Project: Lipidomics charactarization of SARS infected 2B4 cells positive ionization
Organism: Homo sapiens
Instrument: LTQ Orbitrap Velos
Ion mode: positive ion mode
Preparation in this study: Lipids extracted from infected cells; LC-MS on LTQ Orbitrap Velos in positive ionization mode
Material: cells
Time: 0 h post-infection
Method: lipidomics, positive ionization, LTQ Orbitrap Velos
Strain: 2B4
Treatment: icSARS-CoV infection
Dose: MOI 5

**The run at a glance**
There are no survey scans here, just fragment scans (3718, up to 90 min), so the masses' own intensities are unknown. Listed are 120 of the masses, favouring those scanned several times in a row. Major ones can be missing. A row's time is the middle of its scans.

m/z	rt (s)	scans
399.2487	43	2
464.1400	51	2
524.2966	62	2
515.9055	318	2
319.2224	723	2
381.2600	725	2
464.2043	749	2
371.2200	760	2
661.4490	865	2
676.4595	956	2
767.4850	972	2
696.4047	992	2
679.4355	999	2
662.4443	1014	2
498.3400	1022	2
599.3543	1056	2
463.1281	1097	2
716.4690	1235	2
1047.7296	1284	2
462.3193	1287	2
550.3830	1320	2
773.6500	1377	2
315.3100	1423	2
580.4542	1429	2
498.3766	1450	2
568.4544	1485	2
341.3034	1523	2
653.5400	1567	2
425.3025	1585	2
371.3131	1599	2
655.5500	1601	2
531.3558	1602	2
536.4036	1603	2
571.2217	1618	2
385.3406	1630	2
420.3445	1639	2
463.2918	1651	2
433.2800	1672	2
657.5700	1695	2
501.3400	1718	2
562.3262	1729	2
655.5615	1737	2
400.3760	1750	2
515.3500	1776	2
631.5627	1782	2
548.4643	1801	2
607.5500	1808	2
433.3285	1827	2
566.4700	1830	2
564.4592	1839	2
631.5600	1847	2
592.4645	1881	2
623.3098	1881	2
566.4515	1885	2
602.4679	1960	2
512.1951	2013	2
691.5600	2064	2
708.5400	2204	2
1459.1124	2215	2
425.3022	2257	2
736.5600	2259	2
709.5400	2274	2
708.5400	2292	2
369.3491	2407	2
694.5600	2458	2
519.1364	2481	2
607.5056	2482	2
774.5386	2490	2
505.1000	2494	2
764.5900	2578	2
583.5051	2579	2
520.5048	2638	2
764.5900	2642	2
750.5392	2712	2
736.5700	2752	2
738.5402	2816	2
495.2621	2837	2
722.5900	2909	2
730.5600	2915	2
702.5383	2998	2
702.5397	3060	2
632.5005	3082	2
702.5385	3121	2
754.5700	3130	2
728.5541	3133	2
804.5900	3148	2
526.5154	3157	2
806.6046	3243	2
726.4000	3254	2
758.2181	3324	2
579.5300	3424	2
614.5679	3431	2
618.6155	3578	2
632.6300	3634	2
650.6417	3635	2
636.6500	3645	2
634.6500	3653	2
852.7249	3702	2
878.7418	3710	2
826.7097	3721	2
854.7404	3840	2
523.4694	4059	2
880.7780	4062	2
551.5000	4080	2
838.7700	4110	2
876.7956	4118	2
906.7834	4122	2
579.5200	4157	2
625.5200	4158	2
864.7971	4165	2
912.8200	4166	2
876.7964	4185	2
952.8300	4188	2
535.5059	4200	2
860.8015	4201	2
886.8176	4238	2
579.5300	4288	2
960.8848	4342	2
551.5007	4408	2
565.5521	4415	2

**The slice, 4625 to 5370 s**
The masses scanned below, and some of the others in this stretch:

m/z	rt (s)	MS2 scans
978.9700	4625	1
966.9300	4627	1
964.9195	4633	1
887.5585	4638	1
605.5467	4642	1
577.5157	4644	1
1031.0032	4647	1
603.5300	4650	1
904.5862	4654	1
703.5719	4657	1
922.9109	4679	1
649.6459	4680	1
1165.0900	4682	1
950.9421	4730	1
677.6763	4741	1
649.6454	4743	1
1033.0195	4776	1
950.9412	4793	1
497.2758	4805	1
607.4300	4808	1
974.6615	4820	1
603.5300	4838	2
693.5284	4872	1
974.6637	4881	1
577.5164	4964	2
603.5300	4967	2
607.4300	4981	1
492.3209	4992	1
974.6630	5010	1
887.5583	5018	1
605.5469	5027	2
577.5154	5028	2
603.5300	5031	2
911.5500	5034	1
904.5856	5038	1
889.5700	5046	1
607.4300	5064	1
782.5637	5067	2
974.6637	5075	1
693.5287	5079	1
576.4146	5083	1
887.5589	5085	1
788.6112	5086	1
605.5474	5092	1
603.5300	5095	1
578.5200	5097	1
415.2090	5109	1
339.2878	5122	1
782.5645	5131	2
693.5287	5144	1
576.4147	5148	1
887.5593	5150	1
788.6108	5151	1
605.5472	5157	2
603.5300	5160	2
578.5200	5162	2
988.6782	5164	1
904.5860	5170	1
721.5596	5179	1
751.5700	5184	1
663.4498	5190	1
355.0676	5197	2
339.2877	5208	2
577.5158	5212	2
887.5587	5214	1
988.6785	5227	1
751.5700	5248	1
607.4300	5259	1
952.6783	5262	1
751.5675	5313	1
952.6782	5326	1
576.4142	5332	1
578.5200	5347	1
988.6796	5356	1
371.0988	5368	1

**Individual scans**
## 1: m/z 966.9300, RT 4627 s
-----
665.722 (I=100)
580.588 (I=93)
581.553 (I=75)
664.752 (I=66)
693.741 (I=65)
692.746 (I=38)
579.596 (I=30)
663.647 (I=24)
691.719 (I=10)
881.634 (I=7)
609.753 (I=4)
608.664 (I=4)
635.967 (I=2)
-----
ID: Ion formula probably C61H122NO6+. The selected precursor is its M+2 isotope peak.

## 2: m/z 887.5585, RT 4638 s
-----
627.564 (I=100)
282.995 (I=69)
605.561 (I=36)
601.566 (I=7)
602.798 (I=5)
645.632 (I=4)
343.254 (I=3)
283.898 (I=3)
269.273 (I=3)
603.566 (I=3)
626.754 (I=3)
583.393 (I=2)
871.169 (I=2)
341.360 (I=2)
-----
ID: C45H85NaO13P+; most likely C45H85O13P as [M+Na]+. No structure assigned. (p = 0.92). Class: Glycerophospholipids. This scan alone may not settle the call.
Peak formulas, by exact mass: 627.564: C40H76NaO3+

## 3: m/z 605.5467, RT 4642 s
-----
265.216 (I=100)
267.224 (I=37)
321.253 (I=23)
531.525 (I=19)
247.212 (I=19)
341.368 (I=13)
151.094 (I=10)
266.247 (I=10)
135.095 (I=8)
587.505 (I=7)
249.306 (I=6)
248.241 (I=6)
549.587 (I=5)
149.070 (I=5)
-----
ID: Ion formula probably C39H73O4+.

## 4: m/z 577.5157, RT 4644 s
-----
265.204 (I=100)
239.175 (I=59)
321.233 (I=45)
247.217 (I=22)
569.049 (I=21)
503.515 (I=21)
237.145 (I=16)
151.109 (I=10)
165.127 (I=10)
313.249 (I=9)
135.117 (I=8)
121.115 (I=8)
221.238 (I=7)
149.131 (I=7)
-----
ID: Composition C37H69O4+; not identified further. This scan alone may not settle the call. Much of the strong signal is not assigned to this ion.

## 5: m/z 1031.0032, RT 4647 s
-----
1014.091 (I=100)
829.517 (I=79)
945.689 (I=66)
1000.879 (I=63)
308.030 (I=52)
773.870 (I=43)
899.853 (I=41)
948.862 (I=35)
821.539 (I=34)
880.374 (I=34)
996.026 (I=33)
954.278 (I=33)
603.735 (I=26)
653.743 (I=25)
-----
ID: Ion formula probably C67H132NO5+. This scan alone may not settle the call. Much of the strong signal is not assigned to this ion.

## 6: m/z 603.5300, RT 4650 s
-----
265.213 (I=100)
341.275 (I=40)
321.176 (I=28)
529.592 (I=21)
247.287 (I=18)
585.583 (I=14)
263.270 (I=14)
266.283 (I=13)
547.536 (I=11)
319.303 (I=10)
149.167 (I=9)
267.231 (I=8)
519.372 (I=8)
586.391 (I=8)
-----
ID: Composition C39H71O4+; not identified further. This scan alone may not settle the call. Much of the strong signal is not assigned to this ion.

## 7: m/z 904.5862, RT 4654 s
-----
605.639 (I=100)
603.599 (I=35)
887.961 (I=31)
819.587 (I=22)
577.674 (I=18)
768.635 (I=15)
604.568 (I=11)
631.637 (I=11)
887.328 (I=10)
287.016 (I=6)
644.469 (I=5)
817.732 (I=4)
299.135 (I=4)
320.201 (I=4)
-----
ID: Ion formula probably C47H87NO13P+.

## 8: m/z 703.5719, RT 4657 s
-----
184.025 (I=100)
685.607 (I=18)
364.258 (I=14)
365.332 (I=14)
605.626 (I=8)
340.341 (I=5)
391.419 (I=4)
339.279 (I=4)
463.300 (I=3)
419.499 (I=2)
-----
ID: Ion formula probably C39H80N2O6P+. This scan alone may not settle the call.

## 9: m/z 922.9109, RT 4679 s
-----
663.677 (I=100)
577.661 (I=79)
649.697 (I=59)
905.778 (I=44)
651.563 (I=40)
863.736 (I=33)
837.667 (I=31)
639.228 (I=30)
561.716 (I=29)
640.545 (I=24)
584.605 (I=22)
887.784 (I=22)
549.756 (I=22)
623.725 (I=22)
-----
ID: Ion formula probably C59H120NO5+. This scan alone may not settle the call.

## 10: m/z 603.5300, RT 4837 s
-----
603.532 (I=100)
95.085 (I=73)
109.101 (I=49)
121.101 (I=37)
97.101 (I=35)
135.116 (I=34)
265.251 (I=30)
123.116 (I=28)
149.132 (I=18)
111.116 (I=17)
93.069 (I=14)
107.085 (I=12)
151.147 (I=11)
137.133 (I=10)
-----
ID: C39H71O4+; most likely C39H72O5 as [M+H-H2O]+. No structure assigned. (p = 0.87). Class: Glycerolipids.
Peak formulas, by exact mass: 603.532: C39H71O4+ (precursor) | 265.251: C18H33O+ | 151.147: C11H19+ | 149.132: C11H17+ | 137.133: C10H17+ | 135.116: C10H15+ | 123.116: C9H15+ | 121.101: C9H13+ | 111.116: C8H15+ | 109.101: C8H13+ | 107.085: C8H11+ | 97.101: C7H13+ | 95.085: C7H11+ | 93.069: C7H9+

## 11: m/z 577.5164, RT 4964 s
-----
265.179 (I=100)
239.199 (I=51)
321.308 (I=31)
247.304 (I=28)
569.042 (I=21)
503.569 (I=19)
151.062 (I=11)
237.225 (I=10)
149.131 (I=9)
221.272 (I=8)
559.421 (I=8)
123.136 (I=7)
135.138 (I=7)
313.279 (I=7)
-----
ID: Ion formula probably C37H69O4+. (p = 0.55).
Peak formulas, by exact mass: 265.179: C16H25O3+ | 239.199: C15H27O2+ | 149.131: C11H17+

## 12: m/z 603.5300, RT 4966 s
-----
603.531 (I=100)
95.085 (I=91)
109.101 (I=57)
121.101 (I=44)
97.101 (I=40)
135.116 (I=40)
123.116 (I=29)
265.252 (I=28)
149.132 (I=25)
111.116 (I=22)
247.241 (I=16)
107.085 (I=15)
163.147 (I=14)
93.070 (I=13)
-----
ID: C39H71O4+; most likely C39H72O5 as [M+H-H2O]+. No structure assigned. (p = 0.87). Class: Glycerolipids.
Peak formulas, by exact mass: 603.531: C39H71O4+ (precursor) | 265.252: C18H33O+ | 247.241: C18H31+ | 163.147: C12H19+ | 149.132: C11H17+ | 135.116: C10H15+ | 123.116: C9H15+ | 121.101: C9H13+ | 111.116: C8H15+ | 109.101: C8H13+ | 107.085: C8H11+ | 97.101: C7H13+ | 95.085: C7H11+ | 93.070: C7H9+

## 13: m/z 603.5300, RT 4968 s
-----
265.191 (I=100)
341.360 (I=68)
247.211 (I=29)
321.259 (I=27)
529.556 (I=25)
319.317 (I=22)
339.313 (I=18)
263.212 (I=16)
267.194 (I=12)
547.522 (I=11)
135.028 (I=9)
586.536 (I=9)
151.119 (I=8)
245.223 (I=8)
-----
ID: Composition C39H71O4+; not identified further. This scan alone may not settle the call.

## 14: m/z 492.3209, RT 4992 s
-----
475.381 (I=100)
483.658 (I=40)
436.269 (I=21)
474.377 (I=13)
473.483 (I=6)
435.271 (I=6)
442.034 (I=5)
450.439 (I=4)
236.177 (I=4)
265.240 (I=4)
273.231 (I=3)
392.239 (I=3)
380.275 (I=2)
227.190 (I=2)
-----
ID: Ion formula probably C28H47NO4P+. Another ion of the same compound would help confirm this. Much of the strong signal is not assigned to this ion.

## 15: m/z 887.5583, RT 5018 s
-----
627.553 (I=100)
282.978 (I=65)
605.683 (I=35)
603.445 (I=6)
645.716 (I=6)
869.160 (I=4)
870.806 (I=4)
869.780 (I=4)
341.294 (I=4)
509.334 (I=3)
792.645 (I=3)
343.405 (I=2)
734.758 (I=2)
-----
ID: A weak lead: PI 38:4, C47H83O13P, [M+H]+. This scan alone may not settle the call. (p = 0.70).
Peak formulas, by exact mass: 627.553: C38H75O6+ | 603.445: C33H63O9+

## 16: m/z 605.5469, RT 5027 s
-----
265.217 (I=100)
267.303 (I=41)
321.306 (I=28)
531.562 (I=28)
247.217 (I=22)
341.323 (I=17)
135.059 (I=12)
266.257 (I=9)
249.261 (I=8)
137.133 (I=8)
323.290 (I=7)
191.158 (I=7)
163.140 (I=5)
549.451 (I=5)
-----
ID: Composition C39H73O4+; not identified further. This scan alone may not settle the call.

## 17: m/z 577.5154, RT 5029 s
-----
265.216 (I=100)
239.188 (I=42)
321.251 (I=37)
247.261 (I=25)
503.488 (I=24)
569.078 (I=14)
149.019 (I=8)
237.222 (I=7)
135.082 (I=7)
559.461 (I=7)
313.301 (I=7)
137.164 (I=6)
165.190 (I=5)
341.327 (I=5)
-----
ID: Ion formula probably C37H69O4+.

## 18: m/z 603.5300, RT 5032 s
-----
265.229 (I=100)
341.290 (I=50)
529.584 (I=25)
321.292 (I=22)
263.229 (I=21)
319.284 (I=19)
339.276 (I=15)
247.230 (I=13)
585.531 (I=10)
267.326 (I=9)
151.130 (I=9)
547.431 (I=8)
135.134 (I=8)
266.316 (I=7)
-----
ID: Ion formula probably C39H71O4+. This scan alone may not settle the call. Much of the strong signal is not assigned to this ion.

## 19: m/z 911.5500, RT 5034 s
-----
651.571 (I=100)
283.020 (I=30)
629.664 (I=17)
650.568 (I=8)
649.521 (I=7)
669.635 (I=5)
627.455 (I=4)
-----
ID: Ion formula probably C49H82O13P+. The selected precursor is its M+2 isotope peak.

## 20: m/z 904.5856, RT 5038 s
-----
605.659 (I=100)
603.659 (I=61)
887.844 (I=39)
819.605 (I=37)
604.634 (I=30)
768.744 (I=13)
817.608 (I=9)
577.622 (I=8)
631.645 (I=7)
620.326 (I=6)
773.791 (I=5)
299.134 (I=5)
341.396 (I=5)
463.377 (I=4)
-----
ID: Ion formula probably C47H87NO13P+.

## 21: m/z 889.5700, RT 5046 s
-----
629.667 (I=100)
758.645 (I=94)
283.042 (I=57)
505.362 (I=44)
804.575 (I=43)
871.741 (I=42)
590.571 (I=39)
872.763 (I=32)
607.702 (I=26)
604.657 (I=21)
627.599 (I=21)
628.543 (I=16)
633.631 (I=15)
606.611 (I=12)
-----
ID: Ion formula probably C47H86O13P+. Another ion of the same compound would help confirm this.

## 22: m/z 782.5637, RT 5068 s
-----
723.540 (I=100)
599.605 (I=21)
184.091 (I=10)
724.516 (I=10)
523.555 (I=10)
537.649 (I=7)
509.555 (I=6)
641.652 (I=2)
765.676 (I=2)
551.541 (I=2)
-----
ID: Ion formula probably C44H81NO8P+. This scan alone may not settle the call. Much of the strong signal is not assigned to this ion.

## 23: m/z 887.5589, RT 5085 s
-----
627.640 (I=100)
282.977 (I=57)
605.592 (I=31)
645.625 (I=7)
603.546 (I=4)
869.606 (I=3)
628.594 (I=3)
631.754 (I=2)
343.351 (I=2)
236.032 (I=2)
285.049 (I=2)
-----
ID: A weak lead: PI 38:4, C47H83O13P, [M+H]+. This scan alone may not settle the call. (p = 0.69)

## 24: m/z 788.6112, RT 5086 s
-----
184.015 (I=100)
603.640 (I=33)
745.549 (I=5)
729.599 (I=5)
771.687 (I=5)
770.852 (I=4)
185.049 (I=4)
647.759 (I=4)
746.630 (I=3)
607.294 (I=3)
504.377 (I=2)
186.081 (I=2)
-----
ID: A weak lead: PC 36:1, C44H86NO8P, [M+H]+. (p = 0.64).
Peak formulas, by exact mass: 603.640: C42H83O+ | 184.015: C7H7NO3P+

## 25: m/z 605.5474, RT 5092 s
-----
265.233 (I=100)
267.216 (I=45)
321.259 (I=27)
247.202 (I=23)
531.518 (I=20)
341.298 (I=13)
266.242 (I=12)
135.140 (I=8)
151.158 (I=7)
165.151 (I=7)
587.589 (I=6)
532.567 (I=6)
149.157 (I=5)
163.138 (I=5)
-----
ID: Composition C39H73O4+; not identified further. This scan alone may not settle the call.

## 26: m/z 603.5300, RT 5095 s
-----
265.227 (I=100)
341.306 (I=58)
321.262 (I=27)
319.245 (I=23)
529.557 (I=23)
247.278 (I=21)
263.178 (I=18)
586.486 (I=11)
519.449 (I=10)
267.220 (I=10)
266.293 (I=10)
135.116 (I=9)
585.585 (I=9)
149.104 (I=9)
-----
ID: Ion formula probably C39H71O4+. This scan alone may not settle the call.

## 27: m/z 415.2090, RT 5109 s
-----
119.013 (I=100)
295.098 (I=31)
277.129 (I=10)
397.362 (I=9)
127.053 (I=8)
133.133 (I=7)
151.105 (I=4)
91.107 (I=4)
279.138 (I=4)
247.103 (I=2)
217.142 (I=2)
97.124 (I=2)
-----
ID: Small ions: 133.133 C6H17N2O+, 127.053 C10H7+. Formula: undetermined. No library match.

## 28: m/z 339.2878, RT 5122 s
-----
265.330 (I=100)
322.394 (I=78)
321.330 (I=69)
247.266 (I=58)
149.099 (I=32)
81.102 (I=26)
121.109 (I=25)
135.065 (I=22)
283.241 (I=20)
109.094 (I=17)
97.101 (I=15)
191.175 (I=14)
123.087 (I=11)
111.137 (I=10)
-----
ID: Composition C21H39O3+; not identified further. This scan alone may not settle the call. Much of the strong signal is not assigned to this ion.

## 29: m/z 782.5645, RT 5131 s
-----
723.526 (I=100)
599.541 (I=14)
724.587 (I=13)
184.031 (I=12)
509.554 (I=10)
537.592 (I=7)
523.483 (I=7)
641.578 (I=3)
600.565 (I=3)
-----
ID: Ion formula probably C44H81NO8P+. This scan alone may not settle the call. (p = 0.86).
Peak formulas, by exact mass: 723.526: C42H76O7P+ (loss of C2H5NO) | 599.541: C43H69N+• | 523.483: C37H63O+

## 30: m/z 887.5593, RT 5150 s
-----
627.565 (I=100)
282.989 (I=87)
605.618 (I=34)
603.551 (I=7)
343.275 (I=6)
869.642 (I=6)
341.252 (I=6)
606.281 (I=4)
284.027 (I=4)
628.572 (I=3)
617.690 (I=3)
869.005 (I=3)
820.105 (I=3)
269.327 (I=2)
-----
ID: A weak lead: PI 38:4, C47H83O13P, [M+H]+. This scan alone may not settle the call. (p = 0.67).
Peak formulas, by exact mass: 627.565: C42H75O3+ | 605.618: C41H81O2+ | 603.551: C36H75O6+

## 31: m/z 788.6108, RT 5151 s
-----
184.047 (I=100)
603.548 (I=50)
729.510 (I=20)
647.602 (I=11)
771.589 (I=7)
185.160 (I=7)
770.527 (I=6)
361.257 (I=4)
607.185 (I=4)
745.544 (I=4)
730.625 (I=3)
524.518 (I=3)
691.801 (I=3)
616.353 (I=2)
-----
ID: Ion formula probably C44H87NO8P+.

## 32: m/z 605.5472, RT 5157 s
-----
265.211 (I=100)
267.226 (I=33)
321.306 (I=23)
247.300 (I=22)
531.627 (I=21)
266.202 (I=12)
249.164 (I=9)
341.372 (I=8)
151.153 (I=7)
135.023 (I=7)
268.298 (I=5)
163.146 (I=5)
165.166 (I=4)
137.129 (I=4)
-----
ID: Ion formula probably C39H73O4+. Much of the strong signal is not assigned to this ion.

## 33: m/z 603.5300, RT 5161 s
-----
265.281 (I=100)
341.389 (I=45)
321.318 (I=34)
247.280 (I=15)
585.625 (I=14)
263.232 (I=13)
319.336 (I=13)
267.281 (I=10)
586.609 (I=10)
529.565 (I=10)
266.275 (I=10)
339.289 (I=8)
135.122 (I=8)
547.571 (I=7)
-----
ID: Ion formula probably C39H71O4+.

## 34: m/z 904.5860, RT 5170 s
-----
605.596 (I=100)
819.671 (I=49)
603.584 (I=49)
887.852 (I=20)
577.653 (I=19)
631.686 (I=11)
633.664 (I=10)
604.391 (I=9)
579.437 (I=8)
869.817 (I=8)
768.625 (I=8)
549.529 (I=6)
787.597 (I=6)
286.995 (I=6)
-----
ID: Ion formula probably C47H87NO13P+.

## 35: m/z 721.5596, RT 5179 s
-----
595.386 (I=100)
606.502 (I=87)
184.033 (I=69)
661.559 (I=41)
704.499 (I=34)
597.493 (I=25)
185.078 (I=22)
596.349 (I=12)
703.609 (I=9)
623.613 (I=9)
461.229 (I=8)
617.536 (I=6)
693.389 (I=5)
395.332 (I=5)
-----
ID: Ion formula probably C42H78N2O5P+. This scan alone may not settle the call. Much of the strong signal is not assigned to this ion.

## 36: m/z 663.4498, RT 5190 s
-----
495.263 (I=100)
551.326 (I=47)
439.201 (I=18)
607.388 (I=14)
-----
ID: Likely Tris(2,4-di-tert-butylphenyl)phosphate, CC(C)(C)c1ccc(OP(=O)(Oc2ccc(C(C)(C)C)cc2C(C)(C)C)Oc2ccc(C(C)(C)C)cc2C(C)(C)C)c(C(C)(C)C)c1 or a close isomer (C42H63O4P, [M+H]+). (p = 0.75).
Peak formulas, by exact mass: 607.388: C38H56O4P+ (loss of C4H8) | 551.326: C34H48O4P+ | 495.263: C30H40O4P+ | 439.201: C26H32O4P+
Chance of each structure for C42H63O4P [M+H]+: 43% Tris(2,4-di-tert-butylphenyl)phosphate, CC(C)(C)c1ccc(OP(=O)(Oc2ccc(C(C)(C)C)cc2C(C)(C)C)Oc2ccc(C(C)(C)C)cc2C(C)(C)C)c(C(C)(C)C)c1 | 4% tris(3,5-ditert-butylphenyl) phosphate, CC(C)(C)c1cc(OP(=O)(Oc2cc(C(C)(C)C)cc(C(C)(C)C)c2)Oc2cc(C(C)(C)C)cc(C(C)(C)C)c2)cc(C(C)(C)C)c1 | 53% other

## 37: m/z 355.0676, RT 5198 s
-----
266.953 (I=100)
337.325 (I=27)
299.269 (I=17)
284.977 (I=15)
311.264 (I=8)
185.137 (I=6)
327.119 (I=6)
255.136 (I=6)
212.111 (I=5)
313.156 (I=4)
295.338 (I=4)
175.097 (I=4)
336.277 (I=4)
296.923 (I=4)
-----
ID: Reads as siloxane background ion. This scan alone may not settle the call. (p = 0.93)

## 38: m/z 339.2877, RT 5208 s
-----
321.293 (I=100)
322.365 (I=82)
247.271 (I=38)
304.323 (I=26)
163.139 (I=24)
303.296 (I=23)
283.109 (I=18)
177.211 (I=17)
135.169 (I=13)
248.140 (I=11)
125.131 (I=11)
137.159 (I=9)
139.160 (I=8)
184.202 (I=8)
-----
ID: Ion formula probably C21H39O3+. This scan alone may not settle the call. Much of the strong signal is not assigned to this ion.

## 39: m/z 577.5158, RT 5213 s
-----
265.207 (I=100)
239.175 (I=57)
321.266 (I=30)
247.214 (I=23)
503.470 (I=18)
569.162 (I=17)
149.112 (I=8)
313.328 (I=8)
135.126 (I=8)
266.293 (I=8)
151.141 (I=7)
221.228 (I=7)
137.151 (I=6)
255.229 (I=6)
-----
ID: Ion formula probably C37H69O4+. This scan alone may not settle the call. Much of the strong signal is not assigned to this ion.

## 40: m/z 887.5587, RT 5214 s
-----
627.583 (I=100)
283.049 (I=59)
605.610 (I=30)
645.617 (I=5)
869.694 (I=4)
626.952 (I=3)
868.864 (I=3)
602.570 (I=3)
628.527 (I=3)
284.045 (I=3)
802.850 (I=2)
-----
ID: A weak lead: PI 38:4, C47H83O13P, [M+H]+. This scan alone may not settle the call. (p = 0.69).
Peak formulas, by exact mass: 645.617: C43H81O3+ | 283.049: C16H12O3P+

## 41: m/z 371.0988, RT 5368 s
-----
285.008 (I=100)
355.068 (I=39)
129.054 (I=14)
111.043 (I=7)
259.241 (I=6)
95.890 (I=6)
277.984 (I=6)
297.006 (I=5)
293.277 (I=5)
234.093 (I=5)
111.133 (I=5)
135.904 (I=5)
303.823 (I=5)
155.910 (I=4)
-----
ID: Reads as siloxane background ion. (p = 0.95)

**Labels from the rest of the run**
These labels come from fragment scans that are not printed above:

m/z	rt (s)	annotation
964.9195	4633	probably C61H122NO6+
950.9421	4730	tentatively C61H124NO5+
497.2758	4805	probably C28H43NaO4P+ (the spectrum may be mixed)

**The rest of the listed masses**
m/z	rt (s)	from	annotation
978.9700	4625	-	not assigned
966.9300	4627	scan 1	perhaps an isotope peak of C61H122NO6+
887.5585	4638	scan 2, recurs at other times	probably C45H85O13P [M+Na]+ (perhaps background, or a peak's tail)
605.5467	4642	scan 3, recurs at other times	tentatively C39H73O4+ (perhaps background, or a peak's tail)
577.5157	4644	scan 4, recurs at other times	probably C37H69O4+ (the spectrum may be mixed) (perhaps background, or a peak's tail)
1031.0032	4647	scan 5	tentatively C67H132NO5+ (the spectrum may be mixed)
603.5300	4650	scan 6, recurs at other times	probably C39H71O4+ (the spectrum may be mixed) (perhaps background, or a peak's tail)
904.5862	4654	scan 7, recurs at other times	tentatively C47H87NO13P+ (perhaps background, or a peak's tail)
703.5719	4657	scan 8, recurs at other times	tentatively C39H80N2O6P+ (perhaps background, or a peak's tail)
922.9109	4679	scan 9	tentatively C59H120NO5+
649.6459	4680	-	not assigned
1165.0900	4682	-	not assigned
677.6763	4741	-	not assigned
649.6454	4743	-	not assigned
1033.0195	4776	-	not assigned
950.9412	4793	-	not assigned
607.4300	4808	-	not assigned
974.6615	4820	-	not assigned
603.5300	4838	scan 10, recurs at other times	probably C39H72O5 [M+H-H2O]+ (perhaps background, or a peak's tail)
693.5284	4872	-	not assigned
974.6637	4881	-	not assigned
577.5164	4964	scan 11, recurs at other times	tentatively C37H69O4+ (perhaps background, or a peak's tail)
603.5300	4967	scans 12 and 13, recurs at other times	probably C39H72O5 [M+H-H2O]+ (perhaps background, or a peak's tail)
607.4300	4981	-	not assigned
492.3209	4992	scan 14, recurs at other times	tentatively C28H47NO4P+ (the spectrum may be mixed) (perhaps background, or a peak's tail)
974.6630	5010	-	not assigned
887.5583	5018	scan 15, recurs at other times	tentatively PI 38:4, C47H83O13P [M+H]+ (perhaps background, or a peak's tail)
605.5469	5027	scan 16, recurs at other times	probably C39H73O4+ (perhaps background, or a peak's tail)
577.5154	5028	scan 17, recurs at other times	tentatively C37H69O4+ (perhaps background, or a peak's tail)
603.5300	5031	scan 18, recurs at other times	tentatively C39H71O4+ (the spectrum may be mixed) (perhaps background, or a peak's tail)
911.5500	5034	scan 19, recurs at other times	perhaps an isotope peak of C49H82O13P+ (perhaps background, or a peak's tail)
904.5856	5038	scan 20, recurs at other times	tentatively C47H87NO13P+ (perhaps background, or a peak's tail)
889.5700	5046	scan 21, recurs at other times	tentatively C47H86O13P+ (perhaps background, or a peak's tail)
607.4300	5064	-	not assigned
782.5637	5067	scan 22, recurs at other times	tentatively C44H81NO8P+ (the spectrum may be mixed) (perhaps background, or a peak's tail)
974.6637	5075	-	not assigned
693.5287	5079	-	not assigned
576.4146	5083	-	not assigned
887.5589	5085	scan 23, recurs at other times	tentatively PI 38:4, C47H83O13P [M+H]+ (perhaps background, or a peak's tail)
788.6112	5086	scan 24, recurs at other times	tentatively PC 36:1, C44H86NO8P [M+H]+ (perhaps background, or a peak's tail)
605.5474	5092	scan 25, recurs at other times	probably C39H73O4+ (perhaps background, or a peak's tail)
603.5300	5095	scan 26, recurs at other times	tentatively C39H71O4+ (perhaps background, or a peak's tail)
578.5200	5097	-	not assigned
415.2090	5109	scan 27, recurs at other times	not assigned (perhaps background, or a peak's tail)
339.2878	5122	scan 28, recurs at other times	probably C21H39O3+ (the spectrum may be mixed) (perhaps background, or a peak's tail)
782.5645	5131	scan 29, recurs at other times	tentatively C44H81NO8P+ (perhaps background, or a peak's tail)
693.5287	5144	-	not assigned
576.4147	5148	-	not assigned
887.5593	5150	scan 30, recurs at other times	tentatively PI 38:4, C47H83O13P [M+H]+ (perhaps background, or a peak's tail)
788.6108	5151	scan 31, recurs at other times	tentatively C44H87NO8P+ (perhaps background, or a peak's tail)
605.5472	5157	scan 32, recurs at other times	tentatively C39H73O4+ (the spectrum may be mixed) (perhaps background, or a peak's tail)
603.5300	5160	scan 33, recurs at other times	tentatively C39H71O4+ (perhaps background, or a peak's tail)
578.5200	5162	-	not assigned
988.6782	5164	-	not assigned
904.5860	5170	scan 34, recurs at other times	tentatively C47H87NO13P+ (perhaps background, or a peak's tail)
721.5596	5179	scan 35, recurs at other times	tentatively C42H78N2O5P+ (the spectrum may be mixed) (perhaps background, or a peak's tail)
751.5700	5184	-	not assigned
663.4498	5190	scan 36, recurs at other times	likely Tris(2,4-di-tert-butylphenyl)phosphate or an isomer, C42H63O4P [M+H]+, usually a lab contaminant (perhaps background, or a peak's tail)
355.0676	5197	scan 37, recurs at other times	probably a siloxane background ion (perhaps background, or a peak's tail)
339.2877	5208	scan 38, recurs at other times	tentatively C21H39O3+ (the spectrum may be mixed) (perhaps background, or a peak's tail)
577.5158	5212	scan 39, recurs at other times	tentatively C37H69O4+ (the spectrum may be mixed) (perhaps background, or a peak's tail)
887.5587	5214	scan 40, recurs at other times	tentatively PI 38:4, C47H83O13P [M+H]+ (perhaps background, or a peak's tail)
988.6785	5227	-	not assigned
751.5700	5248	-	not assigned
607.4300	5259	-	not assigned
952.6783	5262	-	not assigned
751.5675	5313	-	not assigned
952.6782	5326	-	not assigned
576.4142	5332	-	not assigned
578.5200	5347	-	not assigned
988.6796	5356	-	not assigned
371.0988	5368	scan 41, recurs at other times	probably a siloxane background ion (perhaps background, or a peak's tail)